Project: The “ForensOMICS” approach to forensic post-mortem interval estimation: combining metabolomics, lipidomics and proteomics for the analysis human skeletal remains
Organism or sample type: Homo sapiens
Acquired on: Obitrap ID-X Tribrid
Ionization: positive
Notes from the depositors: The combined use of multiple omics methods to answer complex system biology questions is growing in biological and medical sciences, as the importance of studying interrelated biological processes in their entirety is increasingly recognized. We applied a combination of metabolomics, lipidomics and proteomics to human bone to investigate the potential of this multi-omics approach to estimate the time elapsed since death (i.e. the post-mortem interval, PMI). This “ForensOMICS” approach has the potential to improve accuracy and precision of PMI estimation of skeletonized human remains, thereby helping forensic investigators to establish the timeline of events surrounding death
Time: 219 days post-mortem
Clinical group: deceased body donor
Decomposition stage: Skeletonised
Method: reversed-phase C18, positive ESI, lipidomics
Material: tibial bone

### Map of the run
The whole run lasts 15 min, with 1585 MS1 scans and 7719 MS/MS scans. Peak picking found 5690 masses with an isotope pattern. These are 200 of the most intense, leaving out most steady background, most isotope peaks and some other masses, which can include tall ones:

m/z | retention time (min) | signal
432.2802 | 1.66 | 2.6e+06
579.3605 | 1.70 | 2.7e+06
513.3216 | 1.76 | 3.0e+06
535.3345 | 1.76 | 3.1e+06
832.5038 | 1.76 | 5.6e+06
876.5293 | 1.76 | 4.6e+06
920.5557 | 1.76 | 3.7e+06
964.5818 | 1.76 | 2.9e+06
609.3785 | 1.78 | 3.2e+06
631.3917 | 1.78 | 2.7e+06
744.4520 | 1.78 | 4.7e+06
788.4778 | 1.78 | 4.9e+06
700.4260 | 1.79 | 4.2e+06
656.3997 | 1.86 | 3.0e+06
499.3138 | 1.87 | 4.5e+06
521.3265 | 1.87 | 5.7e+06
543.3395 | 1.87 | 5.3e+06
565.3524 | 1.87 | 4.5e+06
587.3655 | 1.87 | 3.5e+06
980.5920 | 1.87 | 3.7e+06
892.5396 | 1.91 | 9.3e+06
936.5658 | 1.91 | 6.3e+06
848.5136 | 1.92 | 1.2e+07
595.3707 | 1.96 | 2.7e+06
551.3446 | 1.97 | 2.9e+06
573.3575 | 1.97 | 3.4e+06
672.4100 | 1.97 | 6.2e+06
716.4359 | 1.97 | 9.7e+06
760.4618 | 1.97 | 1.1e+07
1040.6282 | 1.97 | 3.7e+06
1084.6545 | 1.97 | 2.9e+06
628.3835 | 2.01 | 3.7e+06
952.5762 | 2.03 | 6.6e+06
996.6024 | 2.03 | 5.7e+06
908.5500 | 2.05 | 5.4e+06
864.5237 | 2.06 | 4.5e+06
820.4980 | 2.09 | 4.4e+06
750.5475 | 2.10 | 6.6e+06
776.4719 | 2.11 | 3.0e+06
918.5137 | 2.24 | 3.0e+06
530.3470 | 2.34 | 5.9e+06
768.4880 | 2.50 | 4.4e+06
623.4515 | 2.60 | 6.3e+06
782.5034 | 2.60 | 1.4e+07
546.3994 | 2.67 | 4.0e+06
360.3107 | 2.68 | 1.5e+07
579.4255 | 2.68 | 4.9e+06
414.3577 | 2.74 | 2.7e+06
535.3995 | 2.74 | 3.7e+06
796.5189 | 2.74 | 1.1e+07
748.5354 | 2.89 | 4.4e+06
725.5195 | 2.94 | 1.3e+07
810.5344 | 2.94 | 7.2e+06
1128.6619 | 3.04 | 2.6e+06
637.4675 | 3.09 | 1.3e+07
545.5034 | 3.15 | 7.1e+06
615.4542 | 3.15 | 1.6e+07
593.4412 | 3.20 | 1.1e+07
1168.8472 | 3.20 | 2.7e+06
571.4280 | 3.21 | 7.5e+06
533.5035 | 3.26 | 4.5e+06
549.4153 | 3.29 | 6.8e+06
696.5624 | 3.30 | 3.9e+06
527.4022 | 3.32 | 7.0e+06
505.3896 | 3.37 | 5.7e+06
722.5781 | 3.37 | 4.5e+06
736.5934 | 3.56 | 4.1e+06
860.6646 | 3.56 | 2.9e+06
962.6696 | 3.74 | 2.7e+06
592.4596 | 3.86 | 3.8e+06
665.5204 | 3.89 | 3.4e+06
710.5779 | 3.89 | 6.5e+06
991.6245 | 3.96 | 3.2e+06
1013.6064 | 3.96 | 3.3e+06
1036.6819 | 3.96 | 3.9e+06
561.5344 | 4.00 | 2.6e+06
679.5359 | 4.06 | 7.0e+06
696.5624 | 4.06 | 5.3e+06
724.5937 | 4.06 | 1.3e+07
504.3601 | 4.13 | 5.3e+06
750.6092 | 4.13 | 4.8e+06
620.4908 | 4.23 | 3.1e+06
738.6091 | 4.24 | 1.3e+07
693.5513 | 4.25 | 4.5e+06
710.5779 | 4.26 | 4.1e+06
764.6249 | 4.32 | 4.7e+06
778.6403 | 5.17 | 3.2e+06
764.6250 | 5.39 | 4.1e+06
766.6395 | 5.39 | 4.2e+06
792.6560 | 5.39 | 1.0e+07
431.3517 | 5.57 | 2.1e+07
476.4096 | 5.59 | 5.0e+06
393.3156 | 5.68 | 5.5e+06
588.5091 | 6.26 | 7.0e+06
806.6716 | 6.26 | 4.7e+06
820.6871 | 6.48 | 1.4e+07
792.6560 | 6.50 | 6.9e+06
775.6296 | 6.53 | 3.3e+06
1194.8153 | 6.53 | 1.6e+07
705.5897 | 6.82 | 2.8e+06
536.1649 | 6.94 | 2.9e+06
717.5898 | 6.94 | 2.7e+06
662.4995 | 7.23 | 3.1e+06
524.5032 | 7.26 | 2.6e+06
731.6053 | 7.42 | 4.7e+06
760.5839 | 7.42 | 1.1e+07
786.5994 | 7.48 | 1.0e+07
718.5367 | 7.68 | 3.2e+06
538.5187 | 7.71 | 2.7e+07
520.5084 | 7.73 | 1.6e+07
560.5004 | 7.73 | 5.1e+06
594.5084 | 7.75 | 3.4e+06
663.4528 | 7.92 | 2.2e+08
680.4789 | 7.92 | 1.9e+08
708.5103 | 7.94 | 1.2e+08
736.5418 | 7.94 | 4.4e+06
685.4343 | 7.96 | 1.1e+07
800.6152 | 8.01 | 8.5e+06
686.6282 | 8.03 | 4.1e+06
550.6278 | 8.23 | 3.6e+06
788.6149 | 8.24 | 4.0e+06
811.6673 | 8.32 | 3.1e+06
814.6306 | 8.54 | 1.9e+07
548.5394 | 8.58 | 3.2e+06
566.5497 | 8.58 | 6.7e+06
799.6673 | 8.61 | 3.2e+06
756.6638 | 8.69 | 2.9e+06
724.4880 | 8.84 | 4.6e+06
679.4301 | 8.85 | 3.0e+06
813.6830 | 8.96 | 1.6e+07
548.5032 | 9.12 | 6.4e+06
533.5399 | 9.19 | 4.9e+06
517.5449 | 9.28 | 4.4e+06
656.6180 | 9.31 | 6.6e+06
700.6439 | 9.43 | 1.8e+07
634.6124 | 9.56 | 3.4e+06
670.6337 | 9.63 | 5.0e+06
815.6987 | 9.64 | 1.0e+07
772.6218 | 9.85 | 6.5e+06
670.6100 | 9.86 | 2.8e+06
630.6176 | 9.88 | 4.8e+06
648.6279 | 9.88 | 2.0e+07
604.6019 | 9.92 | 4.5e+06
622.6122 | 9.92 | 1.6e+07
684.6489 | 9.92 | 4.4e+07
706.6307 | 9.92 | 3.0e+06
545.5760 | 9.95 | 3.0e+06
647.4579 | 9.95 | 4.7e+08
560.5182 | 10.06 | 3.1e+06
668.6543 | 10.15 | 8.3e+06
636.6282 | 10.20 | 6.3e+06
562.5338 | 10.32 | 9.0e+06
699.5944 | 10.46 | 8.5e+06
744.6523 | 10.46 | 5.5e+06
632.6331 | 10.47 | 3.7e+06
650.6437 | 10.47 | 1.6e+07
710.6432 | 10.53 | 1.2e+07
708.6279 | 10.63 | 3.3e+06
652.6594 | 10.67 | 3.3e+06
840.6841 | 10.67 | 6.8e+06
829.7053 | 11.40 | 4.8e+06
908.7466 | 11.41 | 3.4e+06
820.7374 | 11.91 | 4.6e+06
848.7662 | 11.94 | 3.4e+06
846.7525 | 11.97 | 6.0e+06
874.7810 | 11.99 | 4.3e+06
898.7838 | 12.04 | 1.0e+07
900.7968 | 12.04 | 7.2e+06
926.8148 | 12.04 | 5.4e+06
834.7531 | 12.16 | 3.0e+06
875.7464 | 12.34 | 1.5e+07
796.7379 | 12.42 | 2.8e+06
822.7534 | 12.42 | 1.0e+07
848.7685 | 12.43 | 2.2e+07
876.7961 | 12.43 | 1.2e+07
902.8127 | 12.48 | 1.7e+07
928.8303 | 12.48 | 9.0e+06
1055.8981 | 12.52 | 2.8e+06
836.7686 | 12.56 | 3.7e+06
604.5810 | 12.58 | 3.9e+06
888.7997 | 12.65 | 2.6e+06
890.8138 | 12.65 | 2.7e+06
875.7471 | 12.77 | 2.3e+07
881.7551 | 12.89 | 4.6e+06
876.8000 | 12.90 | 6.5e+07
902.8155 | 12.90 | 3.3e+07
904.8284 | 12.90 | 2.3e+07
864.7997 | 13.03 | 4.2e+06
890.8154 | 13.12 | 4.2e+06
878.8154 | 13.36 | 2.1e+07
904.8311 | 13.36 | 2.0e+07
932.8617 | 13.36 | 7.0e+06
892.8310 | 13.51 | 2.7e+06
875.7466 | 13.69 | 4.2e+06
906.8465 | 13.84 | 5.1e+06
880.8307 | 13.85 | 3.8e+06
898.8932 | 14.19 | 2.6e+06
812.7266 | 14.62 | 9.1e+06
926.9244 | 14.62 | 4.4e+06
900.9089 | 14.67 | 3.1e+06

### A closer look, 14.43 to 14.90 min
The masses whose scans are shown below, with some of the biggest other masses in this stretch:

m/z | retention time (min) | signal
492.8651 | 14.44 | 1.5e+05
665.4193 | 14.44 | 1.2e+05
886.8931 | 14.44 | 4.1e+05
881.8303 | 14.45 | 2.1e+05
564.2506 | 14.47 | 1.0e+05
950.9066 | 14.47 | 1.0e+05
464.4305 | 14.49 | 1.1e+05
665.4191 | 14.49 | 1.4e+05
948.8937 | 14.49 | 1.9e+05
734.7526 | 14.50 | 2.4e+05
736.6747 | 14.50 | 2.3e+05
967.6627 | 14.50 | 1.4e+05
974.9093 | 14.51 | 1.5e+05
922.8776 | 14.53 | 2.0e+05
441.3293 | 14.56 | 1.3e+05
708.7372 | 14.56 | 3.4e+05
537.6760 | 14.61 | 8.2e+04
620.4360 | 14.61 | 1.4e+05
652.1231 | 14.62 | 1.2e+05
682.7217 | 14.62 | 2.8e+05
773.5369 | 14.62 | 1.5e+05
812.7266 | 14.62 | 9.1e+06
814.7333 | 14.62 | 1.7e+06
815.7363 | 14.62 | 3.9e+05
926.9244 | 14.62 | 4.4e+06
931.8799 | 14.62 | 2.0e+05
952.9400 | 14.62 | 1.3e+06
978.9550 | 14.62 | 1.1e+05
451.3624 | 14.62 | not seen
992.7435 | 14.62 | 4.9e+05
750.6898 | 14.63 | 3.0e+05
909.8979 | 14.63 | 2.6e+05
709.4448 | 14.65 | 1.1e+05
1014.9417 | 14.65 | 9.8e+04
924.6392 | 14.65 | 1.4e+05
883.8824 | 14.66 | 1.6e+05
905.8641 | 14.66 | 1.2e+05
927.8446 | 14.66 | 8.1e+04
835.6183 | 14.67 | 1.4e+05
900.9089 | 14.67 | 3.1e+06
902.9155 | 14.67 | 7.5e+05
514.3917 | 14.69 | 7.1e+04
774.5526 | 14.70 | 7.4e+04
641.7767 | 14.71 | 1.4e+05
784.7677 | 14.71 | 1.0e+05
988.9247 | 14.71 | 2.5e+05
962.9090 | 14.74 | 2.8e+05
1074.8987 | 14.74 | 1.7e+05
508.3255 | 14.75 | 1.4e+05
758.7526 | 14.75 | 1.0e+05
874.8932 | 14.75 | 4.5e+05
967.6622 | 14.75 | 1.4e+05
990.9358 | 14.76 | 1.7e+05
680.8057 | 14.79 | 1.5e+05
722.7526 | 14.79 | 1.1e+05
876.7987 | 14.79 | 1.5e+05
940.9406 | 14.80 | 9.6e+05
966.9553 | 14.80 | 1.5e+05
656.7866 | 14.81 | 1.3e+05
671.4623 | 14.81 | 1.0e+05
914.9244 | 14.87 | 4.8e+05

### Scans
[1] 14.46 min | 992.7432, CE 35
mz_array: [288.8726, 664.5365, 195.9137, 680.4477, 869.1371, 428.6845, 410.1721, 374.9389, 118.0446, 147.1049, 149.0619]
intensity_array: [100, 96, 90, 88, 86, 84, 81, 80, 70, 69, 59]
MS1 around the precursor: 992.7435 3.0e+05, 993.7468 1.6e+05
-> The ion is C50H106NO17+. A better scan would help confirm this. Much of the strong signal is not assigned to this ion.

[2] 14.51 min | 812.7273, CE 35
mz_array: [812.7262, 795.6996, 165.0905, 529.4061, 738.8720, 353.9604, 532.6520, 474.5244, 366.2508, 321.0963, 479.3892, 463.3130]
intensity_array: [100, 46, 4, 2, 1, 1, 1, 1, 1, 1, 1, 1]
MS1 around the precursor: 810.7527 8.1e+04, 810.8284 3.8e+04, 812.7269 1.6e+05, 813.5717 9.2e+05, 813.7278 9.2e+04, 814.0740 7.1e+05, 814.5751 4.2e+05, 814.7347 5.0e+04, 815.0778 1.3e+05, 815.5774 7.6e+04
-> Tentative composition C56H94NO2+. (p = 0.60).
Fragment ions:
m/z 165.0905 C10H13O2+
m/z 795.6996 C56H91O2+ loss of NH3
m/z 812.7262 C56H94NO2+ (precursor)

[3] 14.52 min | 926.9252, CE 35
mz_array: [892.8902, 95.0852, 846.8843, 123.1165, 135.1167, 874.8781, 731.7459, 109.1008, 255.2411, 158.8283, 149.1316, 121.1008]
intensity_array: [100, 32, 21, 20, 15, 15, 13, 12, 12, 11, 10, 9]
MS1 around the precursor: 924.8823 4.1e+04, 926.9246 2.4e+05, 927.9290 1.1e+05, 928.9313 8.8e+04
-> Small ions: 149.1316 C11H17+, 135.1167 C10H15+, 123.1165 C9H15+, 121.1008 C9H13+, 109.1008 C8H13+, 95.0852 C7H11+. No confident formula. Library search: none.

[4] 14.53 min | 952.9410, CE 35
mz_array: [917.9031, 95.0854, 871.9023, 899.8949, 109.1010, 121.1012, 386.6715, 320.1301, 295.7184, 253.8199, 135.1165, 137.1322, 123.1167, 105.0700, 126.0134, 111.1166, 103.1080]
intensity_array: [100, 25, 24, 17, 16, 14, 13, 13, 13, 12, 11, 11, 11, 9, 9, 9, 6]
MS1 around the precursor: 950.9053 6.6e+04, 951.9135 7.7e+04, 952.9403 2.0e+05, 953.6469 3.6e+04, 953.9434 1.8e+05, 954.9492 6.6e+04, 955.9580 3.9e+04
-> Mass differences fit H2O + NH3 to 917.9031. Small ions: 137.1322 C10H17+, 135.1165 C10H15+, 123.1167 C9H15+, 121.1012 C9H13+, 111.1166 C8H15+, 109.1010 C8H13+, 105.0700 C8H9+, 95.0854 C7H11+. No confident formula. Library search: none.

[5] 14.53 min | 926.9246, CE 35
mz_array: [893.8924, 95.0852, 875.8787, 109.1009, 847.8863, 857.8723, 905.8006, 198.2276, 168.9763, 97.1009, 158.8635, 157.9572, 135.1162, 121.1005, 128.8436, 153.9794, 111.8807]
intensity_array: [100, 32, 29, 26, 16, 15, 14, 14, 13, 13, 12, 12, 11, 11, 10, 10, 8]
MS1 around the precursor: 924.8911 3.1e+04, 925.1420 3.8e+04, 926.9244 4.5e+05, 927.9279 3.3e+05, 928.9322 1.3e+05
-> Small ions: 135.1162 C10H15+, 121.1005 C9H13+, 109.1009 C8H13+, 97.1009 C7H13+, 95.0852 C7H11+. No confident formula. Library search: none.

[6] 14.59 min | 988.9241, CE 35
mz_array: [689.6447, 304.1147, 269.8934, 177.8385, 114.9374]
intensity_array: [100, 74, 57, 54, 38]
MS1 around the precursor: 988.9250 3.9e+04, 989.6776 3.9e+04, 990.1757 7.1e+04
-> The ion is C63H122NO6+.

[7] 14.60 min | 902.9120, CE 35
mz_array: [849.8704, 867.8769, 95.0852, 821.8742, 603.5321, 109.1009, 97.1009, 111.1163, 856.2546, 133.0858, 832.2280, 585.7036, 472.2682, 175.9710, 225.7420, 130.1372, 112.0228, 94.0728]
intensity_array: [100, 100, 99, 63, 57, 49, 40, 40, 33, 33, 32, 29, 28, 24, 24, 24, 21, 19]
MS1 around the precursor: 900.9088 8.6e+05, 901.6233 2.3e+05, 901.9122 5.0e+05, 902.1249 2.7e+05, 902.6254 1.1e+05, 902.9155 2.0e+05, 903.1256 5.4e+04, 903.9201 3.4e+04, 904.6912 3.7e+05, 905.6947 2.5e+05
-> Small ions: 111.1163 C8H15+, 109.1009 C8H13+, 97.1009 C7H13+, 95.0852 C7H11+. No confident formula. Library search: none.

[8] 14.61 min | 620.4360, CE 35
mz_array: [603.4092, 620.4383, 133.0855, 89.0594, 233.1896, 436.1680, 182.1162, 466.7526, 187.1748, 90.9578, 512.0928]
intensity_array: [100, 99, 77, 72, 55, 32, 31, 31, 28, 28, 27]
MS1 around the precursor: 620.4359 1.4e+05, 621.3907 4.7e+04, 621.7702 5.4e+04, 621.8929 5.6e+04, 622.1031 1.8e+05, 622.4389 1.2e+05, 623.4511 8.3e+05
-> Tentative composition C32H62NO10+. (p = 0.72).
Fragment ions:
m/z 89.0594 C4H9O2+
m/z 182.1162 C10H16NO2+
m/z 233.1896 C16H25O+
m/z 603.4092 C32H59O10+ loss of NH3
m/z 620.4383 C32H62NO10+ (precursor)

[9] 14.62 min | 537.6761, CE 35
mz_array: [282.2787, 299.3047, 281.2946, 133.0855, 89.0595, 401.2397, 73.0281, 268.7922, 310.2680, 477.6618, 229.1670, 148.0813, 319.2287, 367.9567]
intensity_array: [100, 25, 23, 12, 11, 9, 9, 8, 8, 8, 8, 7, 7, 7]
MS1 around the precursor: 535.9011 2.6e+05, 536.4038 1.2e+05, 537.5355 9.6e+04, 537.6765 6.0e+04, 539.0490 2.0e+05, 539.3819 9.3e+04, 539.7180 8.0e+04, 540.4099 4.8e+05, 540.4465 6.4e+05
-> Small ions: 89.0595 C4H9O2+, 73.0281 C3H5O2+. No confident formula. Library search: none. The spectrum may be mixed.

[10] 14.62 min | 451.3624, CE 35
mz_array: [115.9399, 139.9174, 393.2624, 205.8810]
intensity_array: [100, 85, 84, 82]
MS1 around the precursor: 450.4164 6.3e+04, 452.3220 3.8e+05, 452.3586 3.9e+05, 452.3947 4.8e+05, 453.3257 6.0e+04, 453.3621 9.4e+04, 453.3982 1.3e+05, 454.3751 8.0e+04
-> Tentative composition C24H51O7+. Another ion of the same compound would help confirm this. Much of the strong signal is not assigned to this ion.

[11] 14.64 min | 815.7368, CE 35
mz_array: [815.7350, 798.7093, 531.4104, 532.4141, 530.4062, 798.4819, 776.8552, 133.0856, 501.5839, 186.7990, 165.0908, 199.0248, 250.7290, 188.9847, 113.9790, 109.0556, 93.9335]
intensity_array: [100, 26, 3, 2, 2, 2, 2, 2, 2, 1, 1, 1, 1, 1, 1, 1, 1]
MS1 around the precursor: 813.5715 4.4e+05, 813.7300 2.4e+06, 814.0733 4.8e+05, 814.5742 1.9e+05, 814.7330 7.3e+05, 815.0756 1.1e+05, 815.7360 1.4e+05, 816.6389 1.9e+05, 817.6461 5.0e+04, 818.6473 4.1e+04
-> Mass differences fit NH3 to 798.7093. Small ions: 165.0908 C10H13O2+. No confident formula. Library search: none.

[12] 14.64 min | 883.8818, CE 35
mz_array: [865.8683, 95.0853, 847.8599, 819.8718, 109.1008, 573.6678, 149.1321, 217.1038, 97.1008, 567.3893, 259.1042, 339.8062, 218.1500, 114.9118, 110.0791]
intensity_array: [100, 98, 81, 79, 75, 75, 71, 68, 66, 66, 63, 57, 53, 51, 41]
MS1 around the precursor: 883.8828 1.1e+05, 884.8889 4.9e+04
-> Tentative composition C60H115O3+. A better scan would help confirm this.

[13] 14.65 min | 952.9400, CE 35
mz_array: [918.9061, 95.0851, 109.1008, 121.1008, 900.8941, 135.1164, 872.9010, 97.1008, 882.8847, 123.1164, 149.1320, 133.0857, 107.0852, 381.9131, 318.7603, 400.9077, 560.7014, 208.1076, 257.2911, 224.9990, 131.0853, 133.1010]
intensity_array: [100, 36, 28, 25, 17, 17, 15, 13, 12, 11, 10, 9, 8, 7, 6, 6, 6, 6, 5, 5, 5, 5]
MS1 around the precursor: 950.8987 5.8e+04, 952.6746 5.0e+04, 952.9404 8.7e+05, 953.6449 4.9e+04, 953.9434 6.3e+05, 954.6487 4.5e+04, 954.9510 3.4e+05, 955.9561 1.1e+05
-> Small ions: 149.1320 C11H17+, 135.1164 C10H15+, 123.1164 C9H15+, 121.1008 C9H13+, 109.1008 C8H13+, 107.0852 C8H11+, 97.1008 C7H13+, 95.0851 C7H11+. No confident formula. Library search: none.

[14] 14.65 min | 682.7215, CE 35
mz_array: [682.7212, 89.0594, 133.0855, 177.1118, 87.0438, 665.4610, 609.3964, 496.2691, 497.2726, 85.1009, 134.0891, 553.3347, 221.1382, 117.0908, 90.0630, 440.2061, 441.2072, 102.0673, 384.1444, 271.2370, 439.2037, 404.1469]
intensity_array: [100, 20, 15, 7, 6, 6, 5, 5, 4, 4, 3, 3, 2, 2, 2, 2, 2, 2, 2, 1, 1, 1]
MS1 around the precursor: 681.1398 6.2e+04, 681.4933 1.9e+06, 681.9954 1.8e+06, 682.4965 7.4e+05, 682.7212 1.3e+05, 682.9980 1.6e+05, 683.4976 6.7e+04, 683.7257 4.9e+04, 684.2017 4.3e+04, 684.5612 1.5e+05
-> Small ions: 117.0908 C6H13O2+, 89.0594 C4H9O2+, 87.0438 C4H7O2+, 85.1009 C6H13+. Commonly read as 89.0594 (polyethylene glycol unit), though other structures fit. No confident formula. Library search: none. The spectrum may be mixed.

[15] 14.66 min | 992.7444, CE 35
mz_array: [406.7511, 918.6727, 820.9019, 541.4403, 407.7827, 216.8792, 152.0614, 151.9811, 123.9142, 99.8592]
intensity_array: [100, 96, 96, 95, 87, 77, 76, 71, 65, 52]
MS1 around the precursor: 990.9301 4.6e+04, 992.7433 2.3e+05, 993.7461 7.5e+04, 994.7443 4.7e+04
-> The ion is C50H106NO17+. A better scan would help confirm this. Much of the strong signal is not assigned to this ion.

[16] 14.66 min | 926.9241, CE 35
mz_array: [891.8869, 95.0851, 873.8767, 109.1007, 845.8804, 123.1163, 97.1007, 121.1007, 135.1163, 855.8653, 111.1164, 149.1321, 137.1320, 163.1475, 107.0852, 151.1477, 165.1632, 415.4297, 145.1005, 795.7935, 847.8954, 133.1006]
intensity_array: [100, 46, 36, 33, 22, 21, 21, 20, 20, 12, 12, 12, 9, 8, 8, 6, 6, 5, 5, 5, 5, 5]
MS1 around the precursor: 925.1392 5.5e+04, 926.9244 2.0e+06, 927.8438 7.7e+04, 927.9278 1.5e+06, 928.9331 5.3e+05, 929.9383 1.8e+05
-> Tentative composition C62H120NO3+. (p = 0.61).
Fragment ions:
m/z 95.0851 C7H11+
m/z 97.1007 C7H13+
m/z 107.0852 C8H11+
m/z 109.1007 C8H13+
m/z 111.1164 C8H15+
m/z 121.1007 C9H13+
m/z 123.1163 C9H15+
m/z 135.1163 C10H15+
m/z 137.1320 C10H17+
m/z 145.1005 C11H13+
m/z 149.1321 C11H17+
m/z 151.1477 C11H19+
m/z 163.1475 C12H19+
m/z 165.1632 C12H21+
m/z 415.4297 C30H55+
m/z 795.7935 C55H103O2+
m/z 845.8804 C61H113+
m/z 847.8954 C61H115+ loss of CH5NO3
m/z 855.8653 C62H111+
m/z 873.8767 C62H113O+ loss of 2 H2O + NH3
m/z 891.8869 C62H115O2+ loss of H2O + NH3

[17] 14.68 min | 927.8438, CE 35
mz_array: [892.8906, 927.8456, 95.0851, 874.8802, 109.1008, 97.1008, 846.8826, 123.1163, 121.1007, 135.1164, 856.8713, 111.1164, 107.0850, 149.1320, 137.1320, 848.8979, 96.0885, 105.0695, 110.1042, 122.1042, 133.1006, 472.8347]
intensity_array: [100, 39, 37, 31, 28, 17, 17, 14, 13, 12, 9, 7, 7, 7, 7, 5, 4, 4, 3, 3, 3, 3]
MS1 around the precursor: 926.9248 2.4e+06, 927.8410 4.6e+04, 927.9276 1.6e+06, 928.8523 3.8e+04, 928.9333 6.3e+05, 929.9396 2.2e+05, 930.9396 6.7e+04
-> Elutes with scan 12, and together they fit one molecule, C60H114O3, as [M+H]+ there and [M+2Na-H]+ here. From this scan alone: Small ions: 149.1320 C11H17+, 137.1320 C10H17+, 135.1164 C10H15+, 123.1163 C9H15+, 121.1007 C9H13+, 111.1164 C8H15+, 109.1008 C8H13+, 107.0850 C8H11+, 97.1008 C7H13+, 95.0851 C7H11+. No confident formula. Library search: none. The spectrum may be mixed.

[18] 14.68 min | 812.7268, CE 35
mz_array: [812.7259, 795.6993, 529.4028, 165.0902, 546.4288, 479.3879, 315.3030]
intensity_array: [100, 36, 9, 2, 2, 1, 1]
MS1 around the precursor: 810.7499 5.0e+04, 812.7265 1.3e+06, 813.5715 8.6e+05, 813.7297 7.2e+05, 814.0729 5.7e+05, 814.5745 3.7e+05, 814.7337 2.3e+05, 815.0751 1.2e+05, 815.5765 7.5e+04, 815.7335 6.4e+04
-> Tentative composition C56H94NO2+. (p = 0.60).
Fragment ions:
m/z 165.0902 C10H13O2+
m/z 529.4028 C37H53O2+
m/z 546.4288 C37H56NO2+
m/z 795.6993 C56H91O2+ loss of NH3
m/z 812.7259 C56H94NO2+ (precursor)

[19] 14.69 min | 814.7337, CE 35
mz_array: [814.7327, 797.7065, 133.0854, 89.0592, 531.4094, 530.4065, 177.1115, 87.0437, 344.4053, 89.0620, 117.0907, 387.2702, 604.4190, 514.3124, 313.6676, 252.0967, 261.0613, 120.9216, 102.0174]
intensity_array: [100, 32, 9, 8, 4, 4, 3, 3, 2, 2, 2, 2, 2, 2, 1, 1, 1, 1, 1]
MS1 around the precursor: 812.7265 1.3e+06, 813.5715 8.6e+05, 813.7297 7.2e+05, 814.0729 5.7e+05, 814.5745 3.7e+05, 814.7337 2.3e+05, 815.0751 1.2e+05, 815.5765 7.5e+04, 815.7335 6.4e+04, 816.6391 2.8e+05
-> Mass differences fit NH3 to 797.7065. Small ions: 117.0907 C6H13O2+, 89.0592 C4H9O2+, 87.0437 C4H7O2+. Commonly read as 89.0592 (polyethylene glycol unit), though other structures fit. No confident formula. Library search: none. The spectrum may be mixed.

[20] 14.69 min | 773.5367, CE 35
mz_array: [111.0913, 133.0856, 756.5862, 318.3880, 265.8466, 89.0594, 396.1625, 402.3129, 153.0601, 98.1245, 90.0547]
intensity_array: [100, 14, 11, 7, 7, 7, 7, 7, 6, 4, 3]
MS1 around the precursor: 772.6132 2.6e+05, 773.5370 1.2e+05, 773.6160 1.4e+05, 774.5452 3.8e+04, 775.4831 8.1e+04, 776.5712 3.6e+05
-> Small ions: 111.0913 C6H11N2+, 89.0594 C4H9O2+. No confident formula. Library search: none. The spectrum may be mixed.

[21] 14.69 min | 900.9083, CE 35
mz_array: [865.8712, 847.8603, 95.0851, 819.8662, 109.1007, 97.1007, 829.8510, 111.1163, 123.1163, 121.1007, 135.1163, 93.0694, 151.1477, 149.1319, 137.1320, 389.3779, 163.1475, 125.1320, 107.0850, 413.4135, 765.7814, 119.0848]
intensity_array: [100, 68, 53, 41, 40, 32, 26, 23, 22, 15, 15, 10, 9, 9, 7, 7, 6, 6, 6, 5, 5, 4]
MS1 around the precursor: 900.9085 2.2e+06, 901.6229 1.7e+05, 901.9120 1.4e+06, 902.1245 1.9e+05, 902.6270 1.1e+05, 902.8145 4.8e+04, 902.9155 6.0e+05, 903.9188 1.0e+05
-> Tentative composition C60H118NO3+. (p = 0.70).
Fragment ions:
m/z 93.0694 C7H9+
m/z 95.0851 C7H11+
m/z 97.1007 C7H13+
m/z 107.0850 C8H11+
m/z 109.1007 C8H13+
m/z 111.1163 C8H15+
m/z 119.0848 C9H11+
m/z 121.1007 C9H13+
m/z 123.1163 C9H15+
m/z 125.1320 C9H17+
m/z 135.1163 C10H15+
m/z 137.1320 C10H17+
m/z 149.1319 C11H17+
m/z 151.1477 C11H19+
m/z 163.1475 C12H19+
m/z 389.3779 C27H49O+
m/z 413.4135 C30H53+
m/z 819.8662 C59H111+
m/z 829.8510 C60H109+
m/z 847.8603 C60H111O+ loss of 2 H2O + NH3
m/z 865.8712 C60H113O2+ loss of H2O + NH3

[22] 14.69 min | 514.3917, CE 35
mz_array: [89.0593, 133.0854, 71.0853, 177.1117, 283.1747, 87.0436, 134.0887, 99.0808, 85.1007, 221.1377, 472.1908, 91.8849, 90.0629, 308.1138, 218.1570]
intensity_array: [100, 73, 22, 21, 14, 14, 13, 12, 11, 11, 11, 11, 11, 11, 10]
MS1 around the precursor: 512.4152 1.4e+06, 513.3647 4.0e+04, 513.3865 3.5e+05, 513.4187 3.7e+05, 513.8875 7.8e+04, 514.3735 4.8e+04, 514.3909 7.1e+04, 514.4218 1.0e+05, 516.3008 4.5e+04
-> Ion C25H56NO9+, likely [M+NH4]+ of C25H52O9; structure open. A better scan would help confirm this. (p = 0.73) The spectrum may be mixed.
Candidates for C25H52O9 [M+NH4]+, with the chance of each:
45% CCCCCCCCCOCCOCCOCCOCCOCCOCCOCCOCCO
55% other
Fragment ions:
m/z 71.0853 C5H11+
m/z 85.1007 C6H13+
m/z 87.0436 C4H7O2+
m/z 89.0593 C4H9O2+
m/z 99.0808 C6H11O+
m/z 177.1117 C8H17O4+
m/z 221.1377 C10H21O5+
m/z 283.1747 C12H27O7+

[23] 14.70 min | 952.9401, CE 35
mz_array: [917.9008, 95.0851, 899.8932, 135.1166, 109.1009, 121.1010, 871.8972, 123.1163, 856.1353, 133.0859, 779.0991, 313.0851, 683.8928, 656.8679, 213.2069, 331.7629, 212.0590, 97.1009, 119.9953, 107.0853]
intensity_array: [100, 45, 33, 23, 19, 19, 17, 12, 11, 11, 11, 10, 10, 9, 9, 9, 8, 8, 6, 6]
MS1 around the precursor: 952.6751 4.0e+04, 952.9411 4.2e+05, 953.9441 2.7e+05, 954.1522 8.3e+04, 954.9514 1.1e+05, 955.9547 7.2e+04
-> Mass differences fit H2O + NH3 to 917.9008. Small ions: 135.1166 C10H15+, 123.1163 C9H15+, 121.1010 C9H13+, 109.1009 C8H13+, 107.0853 C8H11+, 97.1009 C7H13+, 95.0851 C7H11+. No confident formula. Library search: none.

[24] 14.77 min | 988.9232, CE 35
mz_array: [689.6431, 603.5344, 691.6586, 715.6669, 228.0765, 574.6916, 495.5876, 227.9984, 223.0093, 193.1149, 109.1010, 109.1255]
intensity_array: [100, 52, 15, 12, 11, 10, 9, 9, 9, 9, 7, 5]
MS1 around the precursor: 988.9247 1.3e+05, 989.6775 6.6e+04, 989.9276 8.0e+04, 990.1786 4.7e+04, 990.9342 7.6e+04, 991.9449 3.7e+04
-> triacylglycerol; TG 60:2; C63H118O6; [M+NH4]+.
Fragment ions:
m/z 109.1010 C8H13+
m/z 603.5344 C39H71O4+
m/z 689.6431 C45H85O4+
m/z 691.6586 C45H87O4+

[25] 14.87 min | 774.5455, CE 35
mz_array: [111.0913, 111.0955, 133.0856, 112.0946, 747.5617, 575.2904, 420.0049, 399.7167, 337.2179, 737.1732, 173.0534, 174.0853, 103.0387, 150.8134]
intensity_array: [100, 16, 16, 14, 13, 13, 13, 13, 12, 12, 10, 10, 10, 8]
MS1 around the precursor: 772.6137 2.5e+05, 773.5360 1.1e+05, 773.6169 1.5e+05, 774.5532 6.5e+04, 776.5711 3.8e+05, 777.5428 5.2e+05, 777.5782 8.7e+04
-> Small ions: 111.0913 C6H11N2+, 103.0387 C4H7O3+. No confident formula. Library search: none.

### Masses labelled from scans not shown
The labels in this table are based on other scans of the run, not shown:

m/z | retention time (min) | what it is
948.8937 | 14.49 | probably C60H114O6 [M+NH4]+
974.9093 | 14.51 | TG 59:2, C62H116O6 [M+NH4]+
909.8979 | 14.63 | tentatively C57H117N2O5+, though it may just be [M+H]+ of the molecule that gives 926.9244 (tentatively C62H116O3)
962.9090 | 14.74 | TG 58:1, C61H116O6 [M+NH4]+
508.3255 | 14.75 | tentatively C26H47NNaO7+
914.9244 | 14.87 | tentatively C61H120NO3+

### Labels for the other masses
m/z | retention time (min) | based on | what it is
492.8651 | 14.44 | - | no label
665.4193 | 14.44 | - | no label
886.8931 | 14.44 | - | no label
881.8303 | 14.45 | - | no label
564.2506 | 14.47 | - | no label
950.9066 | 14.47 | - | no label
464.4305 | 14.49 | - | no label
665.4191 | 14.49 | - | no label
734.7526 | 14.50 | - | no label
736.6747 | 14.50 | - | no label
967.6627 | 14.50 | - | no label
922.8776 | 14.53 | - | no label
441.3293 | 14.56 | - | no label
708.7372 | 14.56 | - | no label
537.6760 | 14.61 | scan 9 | no label
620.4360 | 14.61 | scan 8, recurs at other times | tentatively C32H62NO10+ (perhaps background, or a peak's tail)
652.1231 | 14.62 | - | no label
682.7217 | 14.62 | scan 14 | no label
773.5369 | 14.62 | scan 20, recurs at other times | no label (perhaps background, or a peak's tail)
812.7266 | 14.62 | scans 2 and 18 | tentatively C56H94NO2+
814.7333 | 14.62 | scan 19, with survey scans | probably an isotope peak of 812.7266
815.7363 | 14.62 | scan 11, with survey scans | probably an isotope peak of 812.7266
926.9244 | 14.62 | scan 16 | tentatively C62H120NO3+, which with 931.8799 fits [M+NH4]+ of C62H116O3
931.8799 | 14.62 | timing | probably [M+Na]+ of the molecule that gives 926.9244 (tentatively C62H116O3)
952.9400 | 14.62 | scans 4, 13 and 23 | no label
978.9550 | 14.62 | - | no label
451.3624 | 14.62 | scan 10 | tentatively C24H51O7+ (the spectrum may be mixed) (not in the survey scan, so doubtful)
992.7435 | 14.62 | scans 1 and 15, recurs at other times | probably C50H106NO17+ (the spectrum may be mixed) (perhaps background, or a peak's tail)
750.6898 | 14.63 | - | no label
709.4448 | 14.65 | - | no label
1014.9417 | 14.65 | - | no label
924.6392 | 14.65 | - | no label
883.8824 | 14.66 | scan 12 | tentatively C60H115O3+
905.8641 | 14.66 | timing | probably [M+Na]+ of the molecule that gives 900.9089 (tentatively C60H114O3)
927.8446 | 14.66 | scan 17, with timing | probably [M+2Na-H]+ of the molecule that gives 900.9089 (tentatively C60H114O3)
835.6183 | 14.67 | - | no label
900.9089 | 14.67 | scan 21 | tentatively C60H118NO3+, which with 905.8641 and 927.8446 fits [M+NH4]+ of C60H114O3
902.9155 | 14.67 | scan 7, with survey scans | probably an isotope peak of 900.9089
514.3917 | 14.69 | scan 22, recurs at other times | probably C25H52O9 [M+NH4]+ (the spectrum may be mixed) (perhaps background, or a peak's tail)
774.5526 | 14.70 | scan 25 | no label
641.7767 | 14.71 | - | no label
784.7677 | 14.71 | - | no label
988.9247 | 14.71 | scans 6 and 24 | TG 60:2, C63H118O6 [M+NH4]+
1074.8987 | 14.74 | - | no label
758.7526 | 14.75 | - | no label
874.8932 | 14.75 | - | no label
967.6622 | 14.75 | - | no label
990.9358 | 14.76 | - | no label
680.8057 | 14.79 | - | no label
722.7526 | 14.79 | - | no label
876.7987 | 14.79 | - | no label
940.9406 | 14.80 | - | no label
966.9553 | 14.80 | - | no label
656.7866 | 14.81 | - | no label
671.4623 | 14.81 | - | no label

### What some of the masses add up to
- At 14.62 min, 2 masses probably come from one molecule, C62H116O3: 926.9244 [M+NH4]+ and 931.8799 [M+Na]+.
- At 14.67 min, 3 masses probably come from one molecule, C60H114O3: 900.9089 [M+NH4]+, 905.8641 [M+Na]+ and 927.8446 [M+2Na-H]+.